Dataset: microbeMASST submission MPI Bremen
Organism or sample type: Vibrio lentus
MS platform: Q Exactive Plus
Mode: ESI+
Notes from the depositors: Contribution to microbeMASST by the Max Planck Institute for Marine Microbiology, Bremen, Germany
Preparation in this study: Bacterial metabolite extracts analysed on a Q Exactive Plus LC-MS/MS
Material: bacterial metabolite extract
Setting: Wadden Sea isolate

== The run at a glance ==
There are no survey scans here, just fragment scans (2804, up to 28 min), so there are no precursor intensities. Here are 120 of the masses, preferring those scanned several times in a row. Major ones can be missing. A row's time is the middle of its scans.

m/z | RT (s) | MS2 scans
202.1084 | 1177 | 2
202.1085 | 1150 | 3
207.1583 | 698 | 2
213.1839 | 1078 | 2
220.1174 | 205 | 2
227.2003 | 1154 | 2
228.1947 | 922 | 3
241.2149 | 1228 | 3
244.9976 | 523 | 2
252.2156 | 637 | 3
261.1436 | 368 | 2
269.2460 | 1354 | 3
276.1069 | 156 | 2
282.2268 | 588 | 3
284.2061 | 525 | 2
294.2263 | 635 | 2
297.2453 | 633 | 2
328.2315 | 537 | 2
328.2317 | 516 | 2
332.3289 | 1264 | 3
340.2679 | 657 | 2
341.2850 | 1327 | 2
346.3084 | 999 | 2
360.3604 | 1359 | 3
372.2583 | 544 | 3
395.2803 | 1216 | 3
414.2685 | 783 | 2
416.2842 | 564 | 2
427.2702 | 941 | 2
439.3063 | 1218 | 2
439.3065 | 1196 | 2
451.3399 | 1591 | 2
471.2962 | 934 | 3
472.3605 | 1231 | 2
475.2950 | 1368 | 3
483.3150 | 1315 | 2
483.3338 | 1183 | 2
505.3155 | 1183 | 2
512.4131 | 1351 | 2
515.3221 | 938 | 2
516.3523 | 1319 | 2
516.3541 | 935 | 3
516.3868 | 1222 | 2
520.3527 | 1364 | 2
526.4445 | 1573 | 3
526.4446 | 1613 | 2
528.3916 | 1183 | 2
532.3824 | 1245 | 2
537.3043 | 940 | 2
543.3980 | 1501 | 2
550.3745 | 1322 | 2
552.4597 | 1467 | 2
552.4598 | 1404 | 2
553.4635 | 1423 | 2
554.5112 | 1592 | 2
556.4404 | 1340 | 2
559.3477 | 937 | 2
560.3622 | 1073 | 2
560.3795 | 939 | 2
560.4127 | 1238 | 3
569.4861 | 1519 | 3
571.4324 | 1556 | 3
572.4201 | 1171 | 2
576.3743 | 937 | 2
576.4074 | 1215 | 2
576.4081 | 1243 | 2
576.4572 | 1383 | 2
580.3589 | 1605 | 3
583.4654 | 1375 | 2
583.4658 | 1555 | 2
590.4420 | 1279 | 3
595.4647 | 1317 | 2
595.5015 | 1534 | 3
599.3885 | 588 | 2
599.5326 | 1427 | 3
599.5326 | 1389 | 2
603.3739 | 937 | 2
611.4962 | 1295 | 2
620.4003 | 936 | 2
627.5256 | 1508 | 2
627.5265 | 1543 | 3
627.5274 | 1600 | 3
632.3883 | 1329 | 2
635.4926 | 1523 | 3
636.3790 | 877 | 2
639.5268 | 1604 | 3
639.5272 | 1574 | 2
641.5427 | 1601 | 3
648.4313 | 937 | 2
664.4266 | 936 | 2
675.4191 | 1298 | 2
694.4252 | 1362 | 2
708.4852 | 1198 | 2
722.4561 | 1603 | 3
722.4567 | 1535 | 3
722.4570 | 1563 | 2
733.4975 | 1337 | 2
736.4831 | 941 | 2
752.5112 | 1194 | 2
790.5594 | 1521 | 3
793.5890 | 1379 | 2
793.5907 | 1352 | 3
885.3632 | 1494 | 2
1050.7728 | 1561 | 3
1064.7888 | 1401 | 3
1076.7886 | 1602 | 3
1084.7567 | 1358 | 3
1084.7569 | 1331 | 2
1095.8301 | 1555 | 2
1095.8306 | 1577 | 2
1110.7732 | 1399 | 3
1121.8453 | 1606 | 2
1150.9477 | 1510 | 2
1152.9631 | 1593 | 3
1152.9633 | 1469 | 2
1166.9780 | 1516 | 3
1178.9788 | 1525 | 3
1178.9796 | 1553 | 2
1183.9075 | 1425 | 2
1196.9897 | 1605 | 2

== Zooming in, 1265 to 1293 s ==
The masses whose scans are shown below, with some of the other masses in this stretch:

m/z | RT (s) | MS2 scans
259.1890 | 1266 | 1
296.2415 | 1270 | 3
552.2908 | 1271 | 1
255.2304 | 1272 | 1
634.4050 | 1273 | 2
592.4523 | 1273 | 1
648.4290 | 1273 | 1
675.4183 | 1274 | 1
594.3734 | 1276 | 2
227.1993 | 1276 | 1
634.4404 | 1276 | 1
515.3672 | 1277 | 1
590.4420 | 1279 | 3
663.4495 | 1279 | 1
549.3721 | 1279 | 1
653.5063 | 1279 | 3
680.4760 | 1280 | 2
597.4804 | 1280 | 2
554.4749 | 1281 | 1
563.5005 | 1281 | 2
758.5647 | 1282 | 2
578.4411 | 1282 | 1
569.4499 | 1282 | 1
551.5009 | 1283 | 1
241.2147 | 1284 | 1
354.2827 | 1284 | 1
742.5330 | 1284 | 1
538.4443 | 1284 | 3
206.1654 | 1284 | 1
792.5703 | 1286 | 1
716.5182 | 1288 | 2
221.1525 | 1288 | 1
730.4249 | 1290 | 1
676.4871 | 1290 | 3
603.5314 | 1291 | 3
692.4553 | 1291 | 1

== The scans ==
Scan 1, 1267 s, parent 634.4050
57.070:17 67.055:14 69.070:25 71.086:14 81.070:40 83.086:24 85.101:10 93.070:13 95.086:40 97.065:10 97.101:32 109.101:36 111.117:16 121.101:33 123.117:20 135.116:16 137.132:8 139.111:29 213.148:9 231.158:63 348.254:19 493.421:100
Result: Tentative composition C32H61NO9P+. Likely class: Glycerophospholipids. A better scan would help confirm this.
Peaks: 57.070: C4H9+; 67.055: C5H7+; 69.070: C5H9+; 71.086: C5H11+; 81.070: C6H9+; 83.086: C6H11+; 85.101: C6H13+; 93.070: C7H9+; 95.086: C7H11+; 97.065: C6H9O+; 97.101: C7H13+; 109.101: C8H13+; 111.117: C8H15+; 121.101: C9H13+; 123.117: C9H15+; 135.116: C10H15+; 137.132: C10H17+; 139.111: C9H15O+; 213.148: C12H21O3+; 231.158: C12H23O4+

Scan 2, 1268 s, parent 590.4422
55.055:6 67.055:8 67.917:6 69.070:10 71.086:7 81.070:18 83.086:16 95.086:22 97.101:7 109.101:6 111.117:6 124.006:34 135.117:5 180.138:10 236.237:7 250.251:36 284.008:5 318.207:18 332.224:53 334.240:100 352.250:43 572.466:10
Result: [M+H]+ of C32H63NO6S; a weak lead is CC(C)CCCCCCCCCC=CC(O)C(CS(=O)(=O)O)NC(=O)C(O)CCCCCCCCCCC(C)C or something close to it.
Peaks: 55.055: C4H7+; 67.055: C5H7+; 69.070: C5H9+; 71.086: C5H11+; 81.070: C6H9+; 83.086: C6H11+; 95.086: C7H11+; 97.101: C7H13+; 109.101: C8H13+; 111.117: C8H15+; 124.006: C2H6NO3S+; 135.117: C10H15+; 180.138: C11H18NO+; 236.237: C16H30N+; 318.207: C19H28NO3+; 332.224: C17H34NO3S+; 334.240: C17H36NO3S+; 352.250: C17H38NO4S+
Ranked candidates for C32H63NO6S [M+H]+: CC(C)CCCCCCCCCC=CC(O)C(CS(=O)(=O)O)NC(=O)C(O)CCCCCCCCCCC(C)C (0.25); other (0.75)

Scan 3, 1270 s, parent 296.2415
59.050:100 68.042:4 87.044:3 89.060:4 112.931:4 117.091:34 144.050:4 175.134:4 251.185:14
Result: Ion C14H34NO5+, likely [M+NH4]+ of C14H30O5; structure open.
Peaks: 59.050: C3H7O+; 89.060: C4H9O2+; 117.091: C6H13O2+; 251.185: C12H27O5+ (C2H7N lost)
Ranked candidates for C14H30O5 [M+NH4]+: CCOCC(C)OCC(C)OCC(C)OCC(C)O (0.27); 2-[2-[2-(2-ethoxypropoxy)propoxy]propoxy]propan-1-ol, CCOC(C)COC(C)COC(C)COC(C)CO (0.08); CCOCCCOCCCOCCCOCCCO (in silico) (0.03); other (0.62)

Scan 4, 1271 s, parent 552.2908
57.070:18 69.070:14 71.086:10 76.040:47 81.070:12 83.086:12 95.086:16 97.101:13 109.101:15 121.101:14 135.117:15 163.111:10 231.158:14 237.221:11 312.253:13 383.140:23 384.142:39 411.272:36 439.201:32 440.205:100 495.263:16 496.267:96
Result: Small ions: 163.111 C11H15O+, 135.117 C10H15+, 121.101 C9H13+, 109.101 C8H13+, 97.101 C7H13+, 95.086 C7H11+, 83.086 C6H11+, 81.070 C6H9+, 76.040 C2H6NO2+, 71.086 C5H11+, 69.070 C5H9+, 57.070 C4H9+. Tentative formulas, best first: C30H43NNaO7+, score 0.15.

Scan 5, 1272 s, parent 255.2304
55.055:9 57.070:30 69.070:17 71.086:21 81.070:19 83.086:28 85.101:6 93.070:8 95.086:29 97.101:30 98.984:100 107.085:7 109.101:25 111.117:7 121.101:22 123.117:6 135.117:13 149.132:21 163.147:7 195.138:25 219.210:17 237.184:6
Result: Composition C16H31O2+; not identified further.
Peaks: 55.055: C4H7+; 57.070: C4H9+; 69.070: C5H9+; 71.086: C5H11+; 81.070: C6H9+; 83.086: C6H11+; 85.101: C6H13+; 93.070: C7H9+; 95.086: C7H11+; 97.101: C7H13+; 107.085: C8H11+; 109.101: C8H13+; 111.117: C8H15+; 121.101: C9H13+; 123.117: C9H15+; 135.117: C10H15+; 219.210: C16H27+ (2 H2O lost)

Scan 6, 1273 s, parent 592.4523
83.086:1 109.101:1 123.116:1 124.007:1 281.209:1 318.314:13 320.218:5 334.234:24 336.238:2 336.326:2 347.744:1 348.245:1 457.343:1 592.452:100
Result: Ion C33H63NNaO6+, likely [M+Na]+ of C33H63NO6; structure open. Another ion of the same compound would help confirm this.
Peaks: 83.086: C6H11+; 109.101: C8H13+; 123.116: C9H15+; 320.218: C17H31NNaO3+; 334.234: C18H33NNaO3+; 336.326: C22H42NO+; 592.452: C33H63NNaO6+ (precursor)

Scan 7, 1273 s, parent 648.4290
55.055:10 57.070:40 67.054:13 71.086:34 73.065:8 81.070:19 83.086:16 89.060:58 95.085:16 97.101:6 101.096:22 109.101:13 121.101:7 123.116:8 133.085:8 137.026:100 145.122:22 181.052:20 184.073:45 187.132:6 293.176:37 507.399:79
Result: Small ions: 123.116 C9H15+, 121.101 C9H13+, 109.101 C8H13+, 101.096 C6H13O+, 97.101 C7H13+, 95.085 C7H11+, 89.060 C4H9O2+, 83.086 C6H11+, 81.070 C6H9+, 73.065 C4H9O+, 71.086 C5H11+, 67.054 C5H7+, 57.070 C4H9+.

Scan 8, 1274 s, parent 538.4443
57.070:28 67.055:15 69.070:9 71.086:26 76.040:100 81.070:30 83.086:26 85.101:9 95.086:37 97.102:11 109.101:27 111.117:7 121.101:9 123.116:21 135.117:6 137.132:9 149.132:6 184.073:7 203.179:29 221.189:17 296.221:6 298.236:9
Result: Ion C32H60NO5+, likely [M+H]+ of C32H59NO5; structure open. Likely class: Carboxylic acids and derivatives.
Peaks: 57.070: C4H9+; 67.055: C5H7+; 69.070: C5H9+; 71.086: C5H11+; 76.040: C2H6NO2+; 81.070: C6H9+; 83.086: C6H11+; 85.101: C6H13+; 95.086: C7H11+; 97.102: C7H13+; 109.101: C8H13+; 111.117: C8H15+; 121.101: C9H13+; 123.116: C9H15+; 135.117: C10H15+; 137.132: C10H17+; 149.132: C11H17+; 203.179: C15H23+; 296.221: C17H30NO3+
Ranked candidates for C32H59NO5 [M+H]+: CCCCCC=CC(CCCCCCC(=O)NCC(=O)O)OC(=O)CCCCCCCCCCCCCC (0.24); CC(C)CCCCCCCC=CCCC(=O)OC(CCCCCCCCCC(C)C)CC(=O)NCC(=O)O (in silico) (0.05); other (0.71)

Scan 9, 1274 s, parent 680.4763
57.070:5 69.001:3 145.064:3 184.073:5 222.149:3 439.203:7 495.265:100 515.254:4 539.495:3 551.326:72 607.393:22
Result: [M+NH4]+ of C42H63O4P; best candidate, uncertain: Tris(2,4-di-tert-butylphenyl)phosphate, CC(C)(C)c1ccc(OP(=O)(Oc2ccc(C(C)(C)C)cc2C(C)(C)C)Oc2ccc(C(C)(C)C)cc2C(C)(C)C)c(C(C)(C)C)c1. Likely class: Organic phosphoric acids and derivatives.
Peaks: 57.070: C4H9+; 184.073: C5H15NO4P+; 439.203: C26H32O4P+; 495.265: C30H40O4P+; 551.326: C34H48O4P+; 607.393: C38H56O4P+ (C4H11N lost)
Ranked candidates for C42H63O4P [M+NH4]+: Tris(2,4-di-tert-butylphenyl)phosphate, CC(C)(C)c1ccc(OP(=O)(Oc2ccc(C(C)(C)C)cc2C(C)(C)C)Oc2ccc(C(C)(C)C)cc2C(C)(C)C)c(C(C)(C)C)c1 (0.63); other (0.37)

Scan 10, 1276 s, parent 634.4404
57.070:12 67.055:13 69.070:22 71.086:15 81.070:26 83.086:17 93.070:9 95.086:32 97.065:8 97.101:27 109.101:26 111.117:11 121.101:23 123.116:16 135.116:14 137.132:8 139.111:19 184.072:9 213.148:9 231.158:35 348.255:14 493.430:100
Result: Composition C33H65NO8P+; not identified further. Likely class: Glycerophospholipids.
Peaks: 57.070: C4H9+; 67.055: C5H7+; 69.070: C5H9+; 71.086: C5H11+; 81.070: C6H9+; 83.086: C6H11+; 93.070: C7H9+; 95.086: C7H11+; 97.065: C6H9O+; 97.101: C7H13+; 109.101: C8H13+; 111.117: C8H15+; 121.101: C9H13+; 123.116: C9H15+; 135.116: C10H15+; 137.132: C10H17+; 139.111: C9H15O+; 184.072: C5H15NO4P+; 213.148: C12H21O3+; 231.158: C12H23O4+

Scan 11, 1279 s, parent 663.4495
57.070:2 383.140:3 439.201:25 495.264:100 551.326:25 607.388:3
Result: C42H63O4P, seen as [M+H]+. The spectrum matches Tris(2,4-di-tert-butylphenyl)phosphate, CC(C)(C)c1ccc(OP(=O)(Oc2ccc(C(C)(C)C)cc2C(C)(C)C)Oc2ccc(C(C)(C)C)cc2C(C)(C)C)c(C(C)(C)C)c1 (MSI level 2).
Peaks: 383.140: C22H24O4P+; 439.201: C26H32O4P+; 495.264: C30H40O4P+; 551.326: C34H48O4P+; 607.388: C38H56O4P+ (C4H8 lost)

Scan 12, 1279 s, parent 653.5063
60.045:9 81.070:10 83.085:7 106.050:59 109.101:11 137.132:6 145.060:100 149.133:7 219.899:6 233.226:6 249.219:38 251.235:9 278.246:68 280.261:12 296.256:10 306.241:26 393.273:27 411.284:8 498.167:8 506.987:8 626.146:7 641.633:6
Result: Ion C37H69N2O7+, likely [M+H]+ of C37H68N2O7; structure open. Likely class: Carboxylic acids and derivatives.
Peaks: 60.045: C2H6NO+; 81.070: C6H9+; 83.085: C6H11+; 106.050: C3H8NO3+; 109.101: C8H13+; 137.132: C10H17+; 145.060: C5H9N2O3+; 149.133: C11H17+; 233.226: C17H29+; 278.246: C18H32NO+; 306.241: C19H32NO2+; 393.273: C22H37N2O4+; 411.284: C22H39N2O5+

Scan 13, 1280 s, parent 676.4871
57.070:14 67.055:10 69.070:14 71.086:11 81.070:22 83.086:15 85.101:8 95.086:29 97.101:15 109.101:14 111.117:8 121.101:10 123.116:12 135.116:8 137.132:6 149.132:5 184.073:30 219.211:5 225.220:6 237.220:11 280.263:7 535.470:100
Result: Composition C36H71NO8P+; not identified further.
Peaks: 57.070: C4H9+; 67.055: C5H7+; 69.070: C5H9+; 71.086: C5H11+; 81.070: C6H9+; 83.086: C6H11+; 85.101: C6H13+; 95.086: C7H11+; 97.101: C7H13+; 109.101: C8H13+; 111.117: C8H15+; 121.101: C9H13+; 123.116: C9H15+; 135.116: C10H15+; 137.132: C10H17+; 149.132: C11H17+; 184.073: C5H15NO4P+; 219.211: C16H27+; 237.220: C16H29O+; 280.263: C18H34NO+; 535.470: C34H63O4+

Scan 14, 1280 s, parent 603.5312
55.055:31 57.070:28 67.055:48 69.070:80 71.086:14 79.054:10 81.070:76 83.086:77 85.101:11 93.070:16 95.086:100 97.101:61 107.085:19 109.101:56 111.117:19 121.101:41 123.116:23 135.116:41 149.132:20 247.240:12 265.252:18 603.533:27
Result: Composition C39H71O4+; not identified further.
Peaks: 55.055: C4H7+; 57.070: C4H9+; 67.055: C5H7+; 69.070: C5H9+; 71.086: C5H11+; 79.054: C6H7+; 81.070: C6H9+; 83.086: C6H11+; 85.101: C6H13+; 93.070: C7H9+; 95.086: C7H11+; 97.101: C7H13+; 107.085: C8H11+; 109.101: C8H13+; 111.117: C8H15+; 121.101: C9H13+; 123.116: C9H15+; 135.116: C10H15+; 149.132: C11H17+; 265.252: C18H33O+; 603.533: C39H71O4+ (precursor)

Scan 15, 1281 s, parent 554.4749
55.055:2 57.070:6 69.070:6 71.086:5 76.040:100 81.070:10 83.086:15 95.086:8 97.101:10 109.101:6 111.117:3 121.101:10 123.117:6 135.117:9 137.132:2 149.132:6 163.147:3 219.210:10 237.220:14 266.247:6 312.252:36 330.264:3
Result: Composition C33H64NO5+; not identified further. Likely class: Carboxylic acids and derivatives.
Peaks: 57.070: C4H9+; 69.070: C5H9+; 71.086: C5H11+; 76.040: C2H6NO2+; 81.070: C6H9+; 83.086: C6H11+; 95.086: C7H11+; 97.101: C7H13+; 109.101: C8H13+; 121.101: C9H13+; 123.117: C9H15+; 135.117: C10H15+; 149.132: C11H17+; 219.210: C16H27+; 266.247: C17H32NO+; 312.252: C18H34NO3+

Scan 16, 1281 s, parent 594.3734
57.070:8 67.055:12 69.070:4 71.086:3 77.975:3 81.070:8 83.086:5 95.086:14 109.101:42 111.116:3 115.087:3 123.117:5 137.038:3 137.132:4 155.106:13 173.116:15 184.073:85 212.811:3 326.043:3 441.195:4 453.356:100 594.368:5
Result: Composition C29H57NO9P+; not identified further. Likely class: Glycerophospholipids.
Peaks: 57.070: C4H9+; 67.055: C5H7+; 81.070: C6H9+; 83.086: C6H11+; 95.086: C7H11+; 109.101: C8H13+; 123.117: C9H15+; 155.106: C9H15O2+; 173.116: C9H17O3+; 184.073: C5H15NO4P+; 453.356: C27H49O5+

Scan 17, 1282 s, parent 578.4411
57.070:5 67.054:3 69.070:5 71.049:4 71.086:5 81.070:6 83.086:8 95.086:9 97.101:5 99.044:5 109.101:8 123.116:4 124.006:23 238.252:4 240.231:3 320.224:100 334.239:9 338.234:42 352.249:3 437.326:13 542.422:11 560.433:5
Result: Ion C31H64NO6S+, likely [M+H]+ of C31H63NO6S; structure open.
Peaks: 57.070: C4H9+; 69.070: C5H9+; 71.049: C4H7O+; 71.086: C5H11+; 81.070: C6H9+; 83.086: C6H11+; 95.086: C7H11+; 97.101: C7H13+; 99.044: C5H7O2+; 109.101: C8H13+; 124.006: C2H6NO3S+; 320.224: C16H34NO3S+; 338.234: C16H36NO4S+; 542.422: C31H60NO4S+ (2 H2O lost); 560.433: C31H62NO5S+ (H2O lost)
Ranked candidates for C31H63NO6S [M+H]+: CCCCCCCCCCCCCC(O)C(=O)NC(CS(=O)(=O)O)C(O)CCCCCCCCCCCCC (0.12); CC(C)CCCCCCCCCCC(O)C(=O)NC(CS(=O)(=O)O)C(O)CCCCCCCCCCC(C)C (in silico) (0.08); other (0.80)

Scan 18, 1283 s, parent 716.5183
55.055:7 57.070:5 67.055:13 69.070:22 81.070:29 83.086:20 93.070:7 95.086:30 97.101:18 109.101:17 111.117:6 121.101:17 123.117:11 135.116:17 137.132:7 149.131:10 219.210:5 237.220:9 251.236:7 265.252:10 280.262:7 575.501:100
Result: Composition C39H75NO8P+; not identified further.
Peaks: 55.055: C4H7+; 57.070: C4H9+; 67.055: C5H7+; 69.070: C5H9+; 81.070: C6H9+; 83.086: C6H11+; 93.070: C7H9+; 95.086: C7H11+; 97.101: C7H13+; 109.101: C8H13+; 111.117: C8H15+; 121.101: C9H13+; 123.117: C9H15+; 135.116: C10H15+; 137.132: C10H17+; 149.131: C11H17+; 219.210: C16H27+; 251.236: C17H31O+; 265.252: C18H33O+; 575.501: C37H67O4+

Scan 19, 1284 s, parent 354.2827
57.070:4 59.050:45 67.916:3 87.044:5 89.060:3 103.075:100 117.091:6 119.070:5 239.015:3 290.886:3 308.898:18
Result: Ion C17H40NO6+, likely [M+NH4]+ of C17H36O6; structure open. Likely class: Organooxygen compounds.
Peaks: 57.070: C4H9+; 59.050: C3H7O+; 87.044: C4H7O2+; 103.075: C5H11O2+; 117.091: C6H13O2+; 119.070: C5H11O3+
Ranked candidates for C17H36O6 [M+NH4]+: CCCCOCCOCCOCOCCOCCOCCCC (0.33); other (0.67)

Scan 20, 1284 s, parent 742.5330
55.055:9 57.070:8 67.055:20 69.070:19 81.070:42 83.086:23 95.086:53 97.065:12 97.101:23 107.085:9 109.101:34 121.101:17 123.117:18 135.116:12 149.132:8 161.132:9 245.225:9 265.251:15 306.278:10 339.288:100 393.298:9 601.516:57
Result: PE 36:3, C41H76NO8P, [M+H]+; phosphatidylethanolamine by its class-specific fragments. Sum composition; the individual chains are not resolved.
Peaks: 55.055: C4H7+; 57.070: C4H9+; 67.055: C5H7+; 69.070: C5H9+; 81.070: C6H9+; 83.086: C6H11+; 95.086: C7H11+; 97.065: C6H9O+; 97.101: C7H13+; 107.085: C8H11+; 109.101: C8H13+; 121.101: C9H13+; 123.117: C9H15+; 135.116: C10H15+; 149.132: C11H17+; 161.132: C12H17+; 245.225: C18H29+; 265.251: C18H33O+; 306.278: C20H36NO+; 339.288: C21H39O3+; 393.298: C24H41O4+; 601.516: C39H69O4+

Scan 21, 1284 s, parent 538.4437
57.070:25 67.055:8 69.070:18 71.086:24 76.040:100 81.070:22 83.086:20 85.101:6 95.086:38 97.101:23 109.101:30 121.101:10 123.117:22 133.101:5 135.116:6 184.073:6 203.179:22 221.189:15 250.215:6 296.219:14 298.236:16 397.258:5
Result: Composition C32H60NO5+; not identified further. Likely class: Carboxylic acids and derivatives.
Peaks: 57.070: C4H9+; 67.055: C5H7+; 69.070: C5H9+; 71.086: C5H11+; 76.040: C2H6NO2+; 81.070: C6H9+; 83.086: C6H11+; 85.101: C6H13+; 95.086: C7H11+; 97.101: C7H13+; 109.101: C8H13+; 121.101: C9H13+; 123.117: C9H15+; 133.101: C10H13+; 135.116: C10H15+; 203.179: C15H23+; 221.189: C15H25O+; 250.215: C16H28NO+; 298.236: C17H32NO3+

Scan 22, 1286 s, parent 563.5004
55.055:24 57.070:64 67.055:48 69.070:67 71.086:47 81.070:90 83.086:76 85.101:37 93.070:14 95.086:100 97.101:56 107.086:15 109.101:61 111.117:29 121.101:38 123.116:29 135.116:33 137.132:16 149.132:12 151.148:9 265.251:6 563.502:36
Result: Composition C36H67O4+; not identified further.
Peaks: 55.055: C4H7+; 57.070: C4H9+; 67.055: C5H7+; 69.070: C5H9+; 71.086: C5H11+; 81.070: C6H9+; 83.086: C6H11+; 85.101: C6H13+; 93.070: C7H9+; 95.086: C7H11+; 97.101: C7H13+; 107.086: C8H11+; 109.101: C8H13+; 111.117: C8H15+; 121.101: C9H13+; 123.116: C9H15+; 135.116: C10H15+; 137.132: C10H17+; 149.132: C11H17+; 151.148: C11H19+; 265.251: C18H33O+; 563.502: C36H67O4+ (precursor)

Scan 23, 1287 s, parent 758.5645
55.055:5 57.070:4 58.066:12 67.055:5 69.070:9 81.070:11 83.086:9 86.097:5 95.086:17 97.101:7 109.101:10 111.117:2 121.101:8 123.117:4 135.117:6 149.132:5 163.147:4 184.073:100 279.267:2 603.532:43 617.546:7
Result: Composition C42H81NO8P+; not identified further. Likely class: Glycerophospholipids.
Peaks: 55.055: C4H7+; 58.066: C3H8N+; 67.055: C5H7+; 69.070: C5H9+; 81.070: C6H9+; 83.086: C6H11+; 86.097: C5H12N+; 95.086: C7H11+; 97.101: C7H13+; 109.101: C8H13+; 121.101: C9H13+; 135.117: C10H15+; 149.132: C11H17+; 184.073: C5H15NO4P+; 603.532: C39H71O4+

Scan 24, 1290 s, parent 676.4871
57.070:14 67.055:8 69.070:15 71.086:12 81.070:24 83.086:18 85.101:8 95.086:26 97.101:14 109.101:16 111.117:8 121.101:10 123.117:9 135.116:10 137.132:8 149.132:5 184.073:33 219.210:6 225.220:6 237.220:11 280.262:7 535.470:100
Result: Composition C36H71NO8P+; not identified further. Likely class: Glycerophospholipids.
Peaks: 57.070: C4H9+; 67.055: C5H7+; 69.070: C5H9+; 71.086: C5H11+; 81.070: C6H9+; 83.086: C6H11+; 85.101: C6H13+; 95.086: C7H11+; 97.101: C7H13+; 109.101: C8H13+; 111.117: C8H15+; 121.101: C9H13+; 123.117: C9H15+; 135.116: C10H15+; 137.132: C10H17+; 149.132: C11H17+; 184.073: C5H15NO4P+; 219.210: C16H27+; 225.220: C15H29O+; 280.262: C18H34NO+; 535.470: C34H63O4+

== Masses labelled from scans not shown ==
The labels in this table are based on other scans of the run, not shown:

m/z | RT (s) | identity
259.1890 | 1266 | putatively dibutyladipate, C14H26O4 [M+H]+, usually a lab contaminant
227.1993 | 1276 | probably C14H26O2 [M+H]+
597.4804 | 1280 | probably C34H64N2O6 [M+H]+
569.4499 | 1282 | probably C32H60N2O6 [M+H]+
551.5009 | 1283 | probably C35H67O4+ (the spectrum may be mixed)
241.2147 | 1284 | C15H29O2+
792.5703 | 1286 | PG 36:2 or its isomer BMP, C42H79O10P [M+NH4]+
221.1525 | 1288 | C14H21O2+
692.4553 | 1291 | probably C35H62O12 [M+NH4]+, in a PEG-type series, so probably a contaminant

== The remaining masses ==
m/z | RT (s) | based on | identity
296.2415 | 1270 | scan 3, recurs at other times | probably C14H30O5 [M+NH4]+ (perhaps background, or a peak's tail)
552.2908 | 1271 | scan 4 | unknown
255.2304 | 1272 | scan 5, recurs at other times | C16H31O2+ (perhaps background, or a peak's tail)
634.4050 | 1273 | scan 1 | tentatively C32H61NO9P+
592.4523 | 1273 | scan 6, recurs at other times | probably C33H63NO6 [M+Na]+ (perhaps background, or a peak's tail)
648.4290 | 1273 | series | likely an ethoxylated polymer, one of a series 44.026 Da apart in neutral mass
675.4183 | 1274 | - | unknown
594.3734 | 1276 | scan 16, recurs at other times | C29H57NO9P+ (perhaps background, or a peak's tail)
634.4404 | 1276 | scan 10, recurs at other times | C33H65NO8P+ (perhaps background, or a peak's tail)
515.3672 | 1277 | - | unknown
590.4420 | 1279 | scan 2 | tentatively CC(C)CCCCCCCCCC=CC(O)C(CS(=O)(=O)O)NC(=O)C(O)CCCCCCCCCCC(C)C or an isomer, C32H63NO6S [M+H]+
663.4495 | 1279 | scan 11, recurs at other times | putatively Tris(2,4-di-tert-butylphenyl)phosphate, C42H63O4P [M+H]+, usually a lab contaminant (perhaps background, or a peak's tail)
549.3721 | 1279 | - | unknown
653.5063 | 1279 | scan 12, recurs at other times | probably C37H68N2O7 [M+H]+ (perhaps background, or a peak's tail)
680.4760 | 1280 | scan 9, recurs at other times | tentatively Tris(2,4-di-tert-butylphenyl)phosphate, C42H63O4P [M+NH4]+, usually a lab contaminant (perhaps background, or a peak's tail)
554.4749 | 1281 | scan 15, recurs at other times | C33H64NO5+ (perhaps background, or a peak's tail)
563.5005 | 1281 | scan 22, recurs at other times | C36H67O4+ (perhaps background, or a peak's tail)
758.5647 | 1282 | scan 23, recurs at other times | C42H81NO8P+ (perhaps background, or a peak's tail)
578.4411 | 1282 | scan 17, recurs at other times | probably C31H63NO6S [M+H]+ (perhaps background, or a peak's tail)
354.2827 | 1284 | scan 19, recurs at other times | probably C17H36O6 [M+NH4]+ (perhaps background, or a peak's tail)
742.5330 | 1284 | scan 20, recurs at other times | PE 36:3, C41H76NO8P [M+H]+ (perhaps background, or a peak's tail)
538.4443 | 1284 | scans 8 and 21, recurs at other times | probably C32H59NO5 [M+H]+ (perhaps background, or a peak's tail)
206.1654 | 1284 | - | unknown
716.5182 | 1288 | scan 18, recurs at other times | C39H75NO8P+ (perhaps background, or a peak's tail)
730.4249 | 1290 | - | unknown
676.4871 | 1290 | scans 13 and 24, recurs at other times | C36H71NO8P+ (perhaps background, or a peak's tail)
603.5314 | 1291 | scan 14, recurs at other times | C39H71O4+ (perhaps background, or a peak's tail)